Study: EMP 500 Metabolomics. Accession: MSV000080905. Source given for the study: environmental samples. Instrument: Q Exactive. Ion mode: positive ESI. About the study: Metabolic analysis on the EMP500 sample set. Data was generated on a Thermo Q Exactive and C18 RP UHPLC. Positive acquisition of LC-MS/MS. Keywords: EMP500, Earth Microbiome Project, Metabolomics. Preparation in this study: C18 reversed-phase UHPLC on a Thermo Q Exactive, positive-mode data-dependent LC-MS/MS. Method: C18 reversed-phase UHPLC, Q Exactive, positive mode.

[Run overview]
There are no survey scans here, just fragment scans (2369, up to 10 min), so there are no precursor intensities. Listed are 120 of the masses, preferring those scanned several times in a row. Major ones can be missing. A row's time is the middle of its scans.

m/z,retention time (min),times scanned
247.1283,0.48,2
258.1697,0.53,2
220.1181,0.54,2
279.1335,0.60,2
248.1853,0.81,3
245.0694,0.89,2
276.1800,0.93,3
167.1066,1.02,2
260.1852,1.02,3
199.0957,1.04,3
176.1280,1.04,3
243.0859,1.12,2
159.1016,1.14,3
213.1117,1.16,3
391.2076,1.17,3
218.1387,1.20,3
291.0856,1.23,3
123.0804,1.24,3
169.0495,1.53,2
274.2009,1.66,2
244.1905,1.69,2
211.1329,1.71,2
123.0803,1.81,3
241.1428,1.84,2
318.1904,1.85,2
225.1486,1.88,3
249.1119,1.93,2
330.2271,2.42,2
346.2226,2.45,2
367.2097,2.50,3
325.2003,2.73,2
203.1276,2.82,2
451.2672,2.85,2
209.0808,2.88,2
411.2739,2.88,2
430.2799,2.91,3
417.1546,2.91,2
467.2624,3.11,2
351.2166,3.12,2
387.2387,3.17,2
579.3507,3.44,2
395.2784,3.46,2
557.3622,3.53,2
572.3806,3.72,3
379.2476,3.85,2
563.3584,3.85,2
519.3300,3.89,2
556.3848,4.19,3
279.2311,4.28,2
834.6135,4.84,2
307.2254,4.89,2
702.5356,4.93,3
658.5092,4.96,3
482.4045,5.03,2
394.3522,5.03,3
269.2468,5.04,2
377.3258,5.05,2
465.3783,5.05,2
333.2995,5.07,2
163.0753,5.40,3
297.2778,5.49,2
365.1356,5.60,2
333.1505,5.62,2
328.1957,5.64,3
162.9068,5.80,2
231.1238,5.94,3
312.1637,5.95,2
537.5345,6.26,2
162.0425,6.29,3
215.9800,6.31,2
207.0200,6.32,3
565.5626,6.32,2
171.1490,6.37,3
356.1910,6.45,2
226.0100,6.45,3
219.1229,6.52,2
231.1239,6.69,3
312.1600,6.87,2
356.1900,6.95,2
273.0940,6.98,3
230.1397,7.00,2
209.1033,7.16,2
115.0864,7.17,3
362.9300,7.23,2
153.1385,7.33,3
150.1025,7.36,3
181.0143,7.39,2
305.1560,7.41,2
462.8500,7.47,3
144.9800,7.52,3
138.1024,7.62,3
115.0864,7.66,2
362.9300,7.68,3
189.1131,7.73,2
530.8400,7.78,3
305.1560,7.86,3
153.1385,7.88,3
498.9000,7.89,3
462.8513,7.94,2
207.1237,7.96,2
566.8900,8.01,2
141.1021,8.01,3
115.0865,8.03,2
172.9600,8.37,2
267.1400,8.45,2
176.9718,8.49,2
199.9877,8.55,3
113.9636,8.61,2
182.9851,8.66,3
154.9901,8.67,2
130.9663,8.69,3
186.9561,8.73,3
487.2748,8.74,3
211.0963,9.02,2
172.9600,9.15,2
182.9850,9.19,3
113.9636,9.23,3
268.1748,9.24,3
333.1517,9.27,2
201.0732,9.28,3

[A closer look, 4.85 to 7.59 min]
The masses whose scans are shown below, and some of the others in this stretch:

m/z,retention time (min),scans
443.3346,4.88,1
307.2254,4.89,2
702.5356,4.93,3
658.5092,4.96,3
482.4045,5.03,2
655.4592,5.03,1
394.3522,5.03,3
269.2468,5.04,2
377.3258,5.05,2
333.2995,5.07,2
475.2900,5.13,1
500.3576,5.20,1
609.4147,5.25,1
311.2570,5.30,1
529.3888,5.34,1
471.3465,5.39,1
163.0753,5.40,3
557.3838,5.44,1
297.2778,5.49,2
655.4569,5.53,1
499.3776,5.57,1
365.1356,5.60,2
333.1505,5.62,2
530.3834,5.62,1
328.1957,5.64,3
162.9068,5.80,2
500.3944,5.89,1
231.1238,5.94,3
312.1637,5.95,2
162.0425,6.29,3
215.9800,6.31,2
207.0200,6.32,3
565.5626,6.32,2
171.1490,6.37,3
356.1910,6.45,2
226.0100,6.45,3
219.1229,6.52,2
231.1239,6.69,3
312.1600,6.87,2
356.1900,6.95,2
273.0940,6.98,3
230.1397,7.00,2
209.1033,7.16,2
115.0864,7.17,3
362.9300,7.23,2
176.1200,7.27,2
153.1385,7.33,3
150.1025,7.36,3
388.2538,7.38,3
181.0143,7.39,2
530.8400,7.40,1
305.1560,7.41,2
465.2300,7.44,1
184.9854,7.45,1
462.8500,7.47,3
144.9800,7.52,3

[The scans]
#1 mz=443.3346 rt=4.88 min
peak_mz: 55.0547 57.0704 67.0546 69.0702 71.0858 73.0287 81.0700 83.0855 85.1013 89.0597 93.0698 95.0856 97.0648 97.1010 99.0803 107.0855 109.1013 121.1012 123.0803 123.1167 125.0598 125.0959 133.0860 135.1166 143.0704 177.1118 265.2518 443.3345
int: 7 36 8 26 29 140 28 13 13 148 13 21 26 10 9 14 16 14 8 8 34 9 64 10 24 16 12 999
Likely formula C23H48O6 ([M+Na]+, ion C23H48NaO6+). Estimated probability 0.91. Class: Organooxygen compounds. Another ion of the same compound would help confirm this.

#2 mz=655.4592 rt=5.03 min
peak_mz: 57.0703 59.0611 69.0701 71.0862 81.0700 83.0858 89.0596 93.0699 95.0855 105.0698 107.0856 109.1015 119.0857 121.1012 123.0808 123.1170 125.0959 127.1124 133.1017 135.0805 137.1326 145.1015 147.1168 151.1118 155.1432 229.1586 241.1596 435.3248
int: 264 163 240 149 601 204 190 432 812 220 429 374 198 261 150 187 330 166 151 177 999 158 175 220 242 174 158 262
Best ion formula, uncertain: C40H63O7+. Estimated probability 0.79.

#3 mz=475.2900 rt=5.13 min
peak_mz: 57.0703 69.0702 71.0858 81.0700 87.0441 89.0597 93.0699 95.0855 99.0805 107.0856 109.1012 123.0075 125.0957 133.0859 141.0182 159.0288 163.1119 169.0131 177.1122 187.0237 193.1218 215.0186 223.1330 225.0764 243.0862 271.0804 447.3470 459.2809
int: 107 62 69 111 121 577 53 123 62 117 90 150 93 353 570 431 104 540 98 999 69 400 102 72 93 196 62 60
Likely formula C24H42O9 ([M+H]+, ion C24H43O9+). Estimated probability 0.91. Class: Carboxylic acids and derivatives.

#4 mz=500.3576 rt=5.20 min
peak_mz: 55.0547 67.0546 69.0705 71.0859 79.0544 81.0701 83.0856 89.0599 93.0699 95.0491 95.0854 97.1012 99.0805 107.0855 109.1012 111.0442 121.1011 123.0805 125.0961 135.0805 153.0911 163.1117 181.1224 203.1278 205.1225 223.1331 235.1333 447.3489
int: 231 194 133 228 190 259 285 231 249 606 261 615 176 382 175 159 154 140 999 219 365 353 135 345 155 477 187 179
Ion formula C27H50NO7+; adduct and structure open. Estimated probability 0.91.

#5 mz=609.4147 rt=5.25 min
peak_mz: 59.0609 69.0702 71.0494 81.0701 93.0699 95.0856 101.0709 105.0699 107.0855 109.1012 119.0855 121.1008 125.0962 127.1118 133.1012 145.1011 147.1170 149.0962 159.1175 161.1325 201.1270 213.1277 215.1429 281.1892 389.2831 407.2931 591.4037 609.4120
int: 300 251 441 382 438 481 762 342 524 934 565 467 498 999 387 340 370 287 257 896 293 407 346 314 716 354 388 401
Ion formula C38H57O6+; adduct and structure open. Estimated probability 0.91.

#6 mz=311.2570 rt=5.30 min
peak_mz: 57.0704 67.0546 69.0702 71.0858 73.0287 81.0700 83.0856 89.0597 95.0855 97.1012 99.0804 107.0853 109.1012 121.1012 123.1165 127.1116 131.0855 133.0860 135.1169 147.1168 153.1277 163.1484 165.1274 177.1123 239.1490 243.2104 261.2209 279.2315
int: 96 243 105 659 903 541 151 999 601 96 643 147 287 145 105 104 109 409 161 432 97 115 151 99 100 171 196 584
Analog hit: FA 18:2;O | [M+H]+ | delta +14.0157 | +CH2. (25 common, 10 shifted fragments) That gives C19H34O3 ([M+H]+). The link is tentative.

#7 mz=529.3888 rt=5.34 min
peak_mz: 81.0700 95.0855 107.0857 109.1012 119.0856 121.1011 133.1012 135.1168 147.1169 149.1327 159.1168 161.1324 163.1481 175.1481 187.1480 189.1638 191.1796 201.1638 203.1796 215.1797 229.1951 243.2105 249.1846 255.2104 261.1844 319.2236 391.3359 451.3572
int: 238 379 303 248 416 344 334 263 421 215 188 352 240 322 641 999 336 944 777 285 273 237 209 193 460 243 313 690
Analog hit: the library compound | CC(=O)OC(C)(C)C1CCC(C)(C2CCC3(C)C2CCC2C4(C)CCC(=O)C(C)(C)C4CCC23C)O1 | [M+H]+ | delta +27.9949 | +CO. (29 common, 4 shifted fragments) Likely C33H52O5, observed as [M+H]+. The scaffold is a hypothesis.

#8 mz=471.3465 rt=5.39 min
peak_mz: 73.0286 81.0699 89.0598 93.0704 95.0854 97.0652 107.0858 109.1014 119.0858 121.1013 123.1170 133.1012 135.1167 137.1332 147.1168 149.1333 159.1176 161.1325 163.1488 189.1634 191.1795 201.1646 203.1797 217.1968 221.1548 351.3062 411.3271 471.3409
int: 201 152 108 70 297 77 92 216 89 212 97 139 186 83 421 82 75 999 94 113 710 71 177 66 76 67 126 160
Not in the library, but it fragments like Ursolic acid 3-acetate (CC(=O)OC1CCC2(C)C(CCC3(C)C2CC=C2C4C(C)C(C)CCC4(C(=O)O)CCC23C)C1(C)C) offset by -28.0313 = -C2H4. 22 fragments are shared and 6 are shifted. So [M+H]+ of C30H46O4. Treat the relationship as a lead only.

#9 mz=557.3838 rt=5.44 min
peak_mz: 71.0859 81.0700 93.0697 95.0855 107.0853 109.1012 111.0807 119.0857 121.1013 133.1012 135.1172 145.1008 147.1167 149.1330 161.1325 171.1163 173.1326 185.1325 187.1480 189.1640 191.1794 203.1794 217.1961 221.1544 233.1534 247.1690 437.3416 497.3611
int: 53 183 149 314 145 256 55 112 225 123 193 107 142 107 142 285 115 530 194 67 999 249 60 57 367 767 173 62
Likely formula C34H52O6 ([M+H]+, ion C34H53O6+). Estimated probability 0.93. Class: Prenol lipids.

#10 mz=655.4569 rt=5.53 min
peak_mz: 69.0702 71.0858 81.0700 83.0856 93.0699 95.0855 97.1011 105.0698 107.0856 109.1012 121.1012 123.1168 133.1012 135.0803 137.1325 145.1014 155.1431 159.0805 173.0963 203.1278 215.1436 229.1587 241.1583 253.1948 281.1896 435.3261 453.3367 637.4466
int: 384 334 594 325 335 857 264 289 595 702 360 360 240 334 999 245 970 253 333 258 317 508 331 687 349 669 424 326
Best ion formula, uncertain: C40H63O7+. Estimated probability 0.79.

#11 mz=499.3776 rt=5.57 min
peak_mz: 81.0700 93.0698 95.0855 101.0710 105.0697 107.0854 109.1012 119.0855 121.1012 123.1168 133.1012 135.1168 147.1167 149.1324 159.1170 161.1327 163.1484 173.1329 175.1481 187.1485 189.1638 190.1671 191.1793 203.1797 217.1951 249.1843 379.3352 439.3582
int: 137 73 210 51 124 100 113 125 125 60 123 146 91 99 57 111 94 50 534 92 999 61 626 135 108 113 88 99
Ion formula C32H51O4+; adduct and structure open. Estimated probability 1.00. Class: Prenol lipids.

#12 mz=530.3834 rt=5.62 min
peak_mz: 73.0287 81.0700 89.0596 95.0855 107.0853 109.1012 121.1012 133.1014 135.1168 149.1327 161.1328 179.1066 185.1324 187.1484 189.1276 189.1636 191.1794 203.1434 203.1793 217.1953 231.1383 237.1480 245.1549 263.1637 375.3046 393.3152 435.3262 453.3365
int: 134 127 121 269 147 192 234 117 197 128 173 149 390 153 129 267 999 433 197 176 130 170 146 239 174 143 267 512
Likely formula C32H48O5 ([M+NH4]+, ion C32H52NO5+). Estimated probability 0.98.

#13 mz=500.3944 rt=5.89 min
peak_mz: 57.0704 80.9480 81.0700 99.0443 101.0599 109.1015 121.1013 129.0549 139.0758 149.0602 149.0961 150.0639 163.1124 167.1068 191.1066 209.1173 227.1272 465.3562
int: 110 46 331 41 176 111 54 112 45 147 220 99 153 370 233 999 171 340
Likely formula C28H50O6 ([M+NH4]+, ion C28H54NO6+). Estimated probability 0.96.

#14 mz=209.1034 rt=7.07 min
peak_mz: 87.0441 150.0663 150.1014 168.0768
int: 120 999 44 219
Best ion formula, uncertain: C9H13N4O2+. Estimated probability 0.63.

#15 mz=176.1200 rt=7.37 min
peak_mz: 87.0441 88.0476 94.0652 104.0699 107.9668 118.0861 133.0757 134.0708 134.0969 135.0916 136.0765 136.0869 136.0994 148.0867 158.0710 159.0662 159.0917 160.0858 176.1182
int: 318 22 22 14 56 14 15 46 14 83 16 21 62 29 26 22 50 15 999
Likely formula C10H13N3 ([M+H]+, ion C10H14N3+).

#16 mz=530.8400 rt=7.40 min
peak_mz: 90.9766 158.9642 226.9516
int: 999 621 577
Probably not a sample metabolite as such: salt cluster ion, C5H9O12Cl2Na7K+. Estimated probability 0.85.

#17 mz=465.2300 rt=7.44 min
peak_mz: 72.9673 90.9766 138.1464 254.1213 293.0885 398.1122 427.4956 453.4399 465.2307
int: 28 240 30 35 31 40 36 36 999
Ion formula C19H38NaO11+; adduct and structure open. Another ion of the same compound would help confirm this.

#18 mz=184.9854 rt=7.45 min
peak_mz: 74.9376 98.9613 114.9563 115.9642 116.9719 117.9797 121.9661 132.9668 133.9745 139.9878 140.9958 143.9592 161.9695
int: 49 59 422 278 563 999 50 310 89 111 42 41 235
Likely inorganic or metal-containing ion. Estimated probability 0.80.

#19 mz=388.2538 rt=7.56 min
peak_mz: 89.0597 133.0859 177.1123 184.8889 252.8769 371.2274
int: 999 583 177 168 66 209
Losses from the precursor: NH3 to 371.2274. [M+NH4]+ of C16H34O9, probably Octaethylene glycol, OCCOCCOCCOCCOCCOCCOCCOCCO. Estimated probability 0.90. Class: Organooxygen compounds.
Structure candidates for C16H34O9 [M+NH4]+, most likely first: Octaethylene glycol, OCCOCCOCCOCCOCCOCCOCCOCCO, p=0.90; something else, p=0.10

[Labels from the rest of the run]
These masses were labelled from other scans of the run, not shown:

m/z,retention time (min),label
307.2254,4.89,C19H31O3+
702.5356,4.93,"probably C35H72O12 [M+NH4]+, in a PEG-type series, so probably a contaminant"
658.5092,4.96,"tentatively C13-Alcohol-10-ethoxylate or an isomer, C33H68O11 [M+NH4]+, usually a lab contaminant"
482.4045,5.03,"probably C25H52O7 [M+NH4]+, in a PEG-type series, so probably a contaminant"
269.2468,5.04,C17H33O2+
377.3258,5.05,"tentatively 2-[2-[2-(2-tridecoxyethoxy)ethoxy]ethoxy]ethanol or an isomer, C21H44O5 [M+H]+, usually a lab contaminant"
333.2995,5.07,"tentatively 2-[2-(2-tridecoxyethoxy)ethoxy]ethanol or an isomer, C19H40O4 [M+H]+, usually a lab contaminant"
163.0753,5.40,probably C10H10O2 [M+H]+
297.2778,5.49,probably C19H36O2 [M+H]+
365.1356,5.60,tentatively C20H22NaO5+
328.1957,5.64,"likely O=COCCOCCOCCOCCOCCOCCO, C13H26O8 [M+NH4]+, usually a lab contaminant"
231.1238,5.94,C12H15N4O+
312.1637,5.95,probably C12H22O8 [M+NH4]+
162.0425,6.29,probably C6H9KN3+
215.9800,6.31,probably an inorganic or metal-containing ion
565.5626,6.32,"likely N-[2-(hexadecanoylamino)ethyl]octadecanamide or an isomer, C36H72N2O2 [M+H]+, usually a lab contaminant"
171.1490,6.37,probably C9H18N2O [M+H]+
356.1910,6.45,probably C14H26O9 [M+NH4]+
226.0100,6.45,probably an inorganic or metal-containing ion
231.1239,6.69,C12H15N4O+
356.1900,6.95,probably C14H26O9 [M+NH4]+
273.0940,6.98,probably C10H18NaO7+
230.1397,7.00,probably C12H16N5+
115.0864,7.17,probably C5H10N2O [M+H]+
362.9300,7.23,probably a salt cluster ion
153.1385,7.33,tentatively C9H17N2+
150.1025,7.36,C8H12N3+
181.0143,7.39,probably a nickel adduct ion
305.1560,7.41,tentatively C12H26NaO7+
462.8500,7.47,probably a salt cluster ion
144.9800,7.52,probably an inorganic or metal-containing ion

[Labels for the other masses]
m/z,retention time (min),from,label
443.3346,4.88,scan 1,probably C23H48O6 [M+Na]+
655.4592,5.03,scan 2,tentatively C40H63O7+
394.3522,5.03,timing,"probably [M+NH4]+ of the molecule that gives 377.3258 (C21H44O5), usually a lab contaminant"
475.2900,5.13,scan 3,probably C24H42O9 [M+H]+
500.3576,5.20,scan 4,C27H50NO7+
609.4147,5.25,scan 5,C38H57O6+
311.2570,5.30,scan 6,probably C19H34O3 [M+H]+
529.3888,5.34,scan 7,probably C33H52O5 [M+H]+
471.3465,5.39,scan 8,probably C30H46O4 [M+H]+
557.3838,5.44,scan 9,probably C34H52O6 [M+H]+
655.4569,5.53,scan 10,tentatively C40H63O7+
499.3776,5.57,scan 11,C32H51O4+
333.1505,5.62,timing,"probably [M+Na]+ of the molecule that gives 328.1957 (likely O=COCCOCCOCCOCCOCCOCCO), usually a lab contaminant"
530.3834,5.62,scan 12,probably C32H48O5 [M+NH4]+
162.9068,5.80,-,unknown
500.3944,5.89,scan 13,probably C28H50O6 [M+NH4]+
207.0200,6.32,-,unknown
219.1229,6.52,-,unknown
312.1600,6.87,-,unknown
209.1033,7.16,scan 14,tentatively C9H13N4O2+
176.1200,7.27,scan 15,probably C10H13N3 [M+H]+
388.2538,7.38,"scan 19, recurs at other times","likely Octaethylene glycol, C16H34O9 [M+NH4]+, usually a lab contaminant (perhaps background, or a peak's tail)"
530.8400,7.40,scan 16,probably a salt cluster ion
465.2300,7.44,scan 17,probably C19H38NaO11+
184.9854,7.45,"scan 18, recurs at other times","probably an inorganic or metal-containing ion (perhaps background, or a peak's tail)"

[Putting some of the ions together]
- At 5.05 min, 2 masses probably come from one molecule, tentatively 2-[2-[2-(2-tridecoxyethoxy)ethoxy]ethoxy]ethanol or an isomer (C21H44O5), usually a lab contaminant: 377.3258 [M+H]+ and 394.3522 [M+NH4]+.
- At 5.64 min, 2 masses probably come from one molecule, likely O=COCCOCCOCCOCCOCCOCCO (C13H26O8), usually a lab contaminant: 328.1957 [M+NH4]+ and 333.1505 [M+Na]+.